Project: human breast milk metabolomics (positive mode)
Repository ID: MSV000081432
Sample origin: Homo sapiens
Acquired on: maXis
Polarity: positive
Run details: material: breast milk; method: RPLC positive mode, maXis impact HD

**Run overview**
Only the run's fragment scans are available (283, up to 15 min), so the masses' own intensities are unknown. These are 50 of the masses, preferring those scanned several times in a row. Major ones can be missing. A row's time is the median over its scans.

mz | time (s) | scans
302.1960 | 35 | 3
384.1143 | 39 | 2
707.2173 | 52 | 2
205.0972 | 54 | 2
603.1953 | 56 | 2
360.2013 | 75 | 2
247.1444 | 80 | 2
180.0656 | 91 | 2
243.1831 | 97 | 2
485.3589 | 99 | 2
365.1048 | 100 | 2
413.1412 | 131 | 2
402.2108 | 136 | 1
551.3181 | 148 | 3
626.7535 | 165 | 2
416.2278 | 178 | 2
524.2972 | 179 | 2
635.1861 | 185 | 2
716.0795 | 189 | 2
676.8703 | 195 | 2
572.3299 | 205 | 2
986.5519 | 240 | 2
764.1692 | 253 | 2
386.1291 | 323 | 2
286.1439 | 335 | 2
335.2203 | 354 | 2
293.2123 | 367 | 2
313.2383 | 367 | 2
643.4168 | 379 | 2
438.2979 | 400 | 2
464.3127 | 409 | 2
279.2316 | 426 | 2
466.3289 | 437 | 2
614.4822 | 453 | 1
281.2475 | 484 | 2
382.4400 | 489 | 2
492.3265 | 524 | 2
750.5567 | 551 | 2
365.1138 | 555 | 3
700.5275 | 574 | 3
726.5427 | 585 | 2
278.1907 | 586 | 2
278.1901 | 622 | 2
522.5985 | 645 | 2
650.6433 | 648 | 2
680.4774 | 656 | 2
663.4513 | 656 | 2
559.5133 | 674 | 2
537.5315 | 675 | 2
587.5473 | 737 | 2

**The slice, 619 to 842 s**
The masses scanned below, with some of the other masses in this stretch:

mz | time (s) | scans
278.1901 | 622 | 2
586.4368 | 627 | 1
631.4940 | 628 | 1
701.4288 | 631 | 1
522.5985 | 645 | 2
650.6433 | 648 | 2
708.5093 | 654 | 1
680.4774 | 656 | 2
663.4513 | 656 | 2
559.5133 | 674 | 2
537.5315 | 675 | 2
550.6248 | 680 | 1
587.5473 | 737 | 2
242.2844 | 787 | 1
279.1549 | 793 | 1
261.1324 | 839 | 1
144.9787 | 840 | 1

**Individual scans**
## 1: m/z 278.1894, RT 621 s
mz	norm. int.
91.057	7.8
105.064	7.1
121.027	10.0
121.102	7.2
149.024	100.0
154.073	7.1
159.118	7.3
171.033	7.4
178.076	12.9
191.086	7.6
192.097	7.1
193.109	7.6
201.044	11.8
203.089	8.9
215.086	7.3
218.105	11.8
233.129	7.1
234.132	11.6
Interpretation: Best ion formula, uncertain: C20H24N+. This scan alone may not settle the call. Much of the strong signal is not assigned to this ion.

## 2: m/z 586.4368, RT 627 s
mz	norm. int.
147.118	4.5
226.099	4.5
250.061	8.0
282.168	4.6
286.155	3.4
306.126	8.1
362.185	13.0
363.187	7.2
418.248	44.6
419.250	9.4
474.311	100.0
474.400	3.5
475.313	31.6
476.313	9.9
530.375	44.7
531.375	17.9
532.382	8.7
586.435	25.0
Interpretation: Ion C36H61NO3P+, likely [M+H]+ of C36H60NO3P; structure open.
Chance of each structure for C36H60NO3P [M+H]+:
CCCCN(CCCC)P(=O)(Oc1ccc(C(C)(C)C)cc1C(C)(C)C)Oc1ccc(C(C)(C)C)cc1C(C)(C)C (in silico) 0.11
CC(C)(C)c1cc(C(C)(C)C)c(OP(N)(=O)Oc2c(C(C)(C)C)cc(C(C)(C)C)cc2C(C)(C)C)c(C(C)(C)C)c1 (in silico) 0.03
something else 0.86
Peaks:
m/z 147.118 C11H15+
m/z 250.061 C12H13NO3P+
m/z 418.248 C24H37NO3P+
m/z 474.311 C28H45NO3P+
m/z 530.375 C32H53NO3P+ (C4H8 lost)
m/z 586.435 C36H61NO3P+ (precursor)

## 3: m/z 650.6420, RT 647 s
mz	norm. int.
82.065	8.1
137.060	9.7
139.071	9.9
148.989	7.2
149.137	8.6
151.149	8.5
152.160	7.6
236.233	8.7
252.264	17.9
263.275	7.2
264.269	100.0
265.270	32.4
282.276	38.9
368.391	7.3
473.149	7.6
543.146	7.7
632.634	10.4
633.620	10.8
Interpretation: Likely the lipid Cer 42:1;O2 (C42H83NO3, [M+H]+).
Peaks:
m/z 82.065 C5H8N+
m/z 137.060 C8H9O2+
m/z 151.149 C11H19+
m/z 263.275 C19H35+
m/z 264.269 C18H34N+
m/z 368.391 C24H50NO+
m/z 632.634 C42H82NO2+ (H2O lost)
m/z 633.620 C42H81O3+ (NH3 lost)

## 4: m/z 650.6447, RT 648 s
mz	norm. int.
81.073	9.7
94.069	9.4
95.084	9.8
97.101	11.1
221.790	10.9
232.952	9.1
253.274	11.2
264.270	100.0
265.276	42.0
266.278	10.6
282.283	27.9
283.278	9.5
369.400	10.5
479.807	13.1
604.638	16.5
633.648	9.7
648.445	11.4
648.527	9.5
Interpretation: ceramide; Cer 18:1;O2/24:0; C42H83NO3; [M+H]+. Double-bond positions are not determined.
Peaks:
m/z 97.101 C7H13+
m/z 264.270 C18H34N+
m/z 282.283 C18H36NO+
m/z 604.638 C41H82NO+ (CH2O2 lost)

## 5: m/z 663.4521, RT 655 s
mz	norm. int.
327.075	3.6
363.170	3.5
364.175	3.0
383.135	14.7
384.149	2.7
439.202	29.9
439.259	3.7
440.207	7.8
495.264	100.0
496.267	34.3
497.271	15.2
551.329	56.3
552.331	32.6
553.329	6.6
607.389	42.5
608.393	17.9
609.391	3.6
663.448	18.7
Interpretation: Neutral formula C42H63O4P ([M+H]+); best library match Tris(2,4-di-tert-butylphenyl)phosphate, SMILES CC(C)(C)c1ccc(OP(=O)(Oc2ccc(C(C)(C)C)cc2C(C)(C)C)Oc2ccc(C(C)(C)C)cc2C(C)(C)C)c(C(C)(C)C)c1.
Peaks:
m/z 439.202 C26H32O4P+
m/z 495.264 C30H40O4P+
m/z 551.329 C34H48O4P+
m/z 607.389 C38H56O4P+ (C4H8 lost)
m/z 663.448 C42H64O4P+ (precursor)

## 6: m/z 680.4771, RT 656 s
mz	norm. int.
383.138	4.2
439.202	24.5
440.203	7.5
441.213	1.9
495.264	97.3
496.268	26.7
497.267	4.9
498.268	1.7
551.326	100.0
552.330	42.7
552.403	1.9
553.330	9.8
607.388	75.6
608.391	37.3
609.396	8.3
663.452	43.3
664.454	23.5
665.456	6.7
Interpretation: Comes out with scan 5, and together they fit one molecule, C42H63O4P, as [M+H]+ there and [M+NH4]+ here. The ion is then C42H67NO4P+.
Peaks:
m/z 383.138 C22H24O4P+
m/z 439.202 C26H32O4P+
m/z 495.264 C30H40O4P+
m/z 551.326 C34H48O4P+
m/z 607.388 C38H56O4P+ (C4H11N lost)
m/z 663.452 C42H64O4P+ (NH3 lost)
m/z 664.454 C41H63NO4P+ (CH4 lost)

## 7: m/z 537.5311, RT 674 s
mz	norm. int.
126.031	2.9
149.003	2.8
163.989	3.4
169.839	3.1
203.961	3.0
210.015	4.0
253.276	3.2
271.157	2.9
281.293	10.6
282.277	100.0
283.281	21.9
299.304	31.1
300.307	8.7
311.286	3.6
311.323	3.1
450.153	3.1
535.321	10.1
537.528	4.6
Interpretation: Likely N-[2-(hexadecanoylamino)ethyl]hexadecanamide, CCCCCCCCCCCCCCCC(=O)NCCNC(=O)CCCCCCCCCCCCCCC or a close isomer (C34H68N2O2, [M+H]+).
Peaks:
m/z 281.293 C18H37N2+
m/z 282.277 C18H36NO+
m/z 299.304 C18H39N2O+

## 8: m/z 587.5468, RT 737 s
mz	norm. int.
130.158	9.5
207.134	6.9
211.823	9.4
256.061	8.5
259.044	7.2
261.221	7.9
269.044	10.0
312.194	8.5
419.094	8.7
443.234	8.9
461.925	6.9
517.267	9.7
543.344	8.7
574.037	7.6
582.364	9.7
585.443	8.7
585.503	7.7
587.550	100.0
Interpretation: Ion formula C36H72N2NaO2+; adduct and structure open. Another ion of the same compound would help confirm this.

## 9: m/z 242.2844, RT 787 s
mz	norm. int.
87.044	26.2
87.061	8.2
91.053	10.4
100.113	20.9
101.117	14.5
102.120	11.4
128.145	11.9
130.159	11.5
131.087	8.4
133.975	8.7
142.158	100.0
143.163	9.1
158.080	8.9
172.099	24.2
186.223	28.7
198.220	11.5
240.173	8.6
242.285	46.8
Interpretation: Ion formula C16H36N+; adduct and structure open.
Peaks:
m/z 100.113 C6H14N+
m/z 128.145 C8H18N+
m/z 130.159 C8H20N+
m/z 142.158 C9H20N+
m/z 186.223 C12H28N+ (C4H8 lost)
m/z 198.220 C13H28N+ (C3H8 lost)
m/z 242.285 C16H36N+ (precursor)

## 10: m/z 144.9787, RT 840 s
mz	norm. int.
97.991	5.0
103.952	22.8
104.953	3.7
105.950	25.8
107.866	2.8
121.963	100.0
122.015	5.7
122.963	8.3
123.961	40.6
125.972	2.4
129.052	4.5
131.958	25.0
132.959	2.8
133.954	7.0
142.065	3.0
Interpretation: Reads as inorganic or metal-containing ion.

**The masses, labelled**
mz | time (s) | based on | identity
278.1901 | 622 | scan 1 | tentatively C20H24N+ (the spectrum may be mixed)
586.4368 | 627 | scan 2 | probably C36H60NO3P [M+H]+
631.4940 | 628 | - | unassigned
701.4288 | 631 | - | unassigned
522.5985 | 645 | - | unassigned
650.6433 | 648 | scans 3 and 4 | likely Cer 42:1;O2, C42H83NO3 [M+H]+
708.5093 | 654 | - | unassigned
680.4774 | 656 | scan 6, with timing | probably [M+NH4]+ of the molecule that gives 663.4513 (putatively Tris(2,4-di-tert-butylphenyl)phosphate), usually a lab contaminant
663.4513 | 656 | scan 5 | putatively Tris(2,4-di-tert-butylphenyl)phosphate, C42H63O4P [M+H]+, usually a lab contaminant
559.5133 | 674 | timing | probably [M+Na]+ of the molecule that gives 537.5315 (likely N-[2-(hexadecanoylamino)ethyl]hexadecanamide or an isomer), usually a lab contaminant
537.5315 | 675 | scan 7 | likely N-[2-(hexadecanoylamino)ethyl]hexadecanamide or an isomer, C34H68N2O2 [M+H]+, usually a lab contaminant
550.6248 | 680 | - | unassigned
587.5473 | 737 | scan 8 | probably C36H72N2NaO2+
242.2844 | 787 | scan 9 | C16H36N+
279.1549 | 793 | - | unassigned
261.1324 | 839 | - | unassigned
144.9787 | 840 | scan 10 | probably an inorganic or metal-containing ion

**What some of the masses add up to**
- At 656 s, 2 masses probably come from one molecule, putatively Tris(2,4-di-tert-butylphenyl)phosphate (C42H63O4P), usually a lab contaminant: 663.4513 [M+H]+ and 680.4774 [M+NH4]+.
- At 675 s, 2 masses probably come from one molecule, likely N-[2-(hexadecanoylamino)ethyl]hexadecanamide or an isomer (C34H68N2O2), usually a lab contaminant: 537.5315 [M+H]+ and 559.5133 [M+Na]+.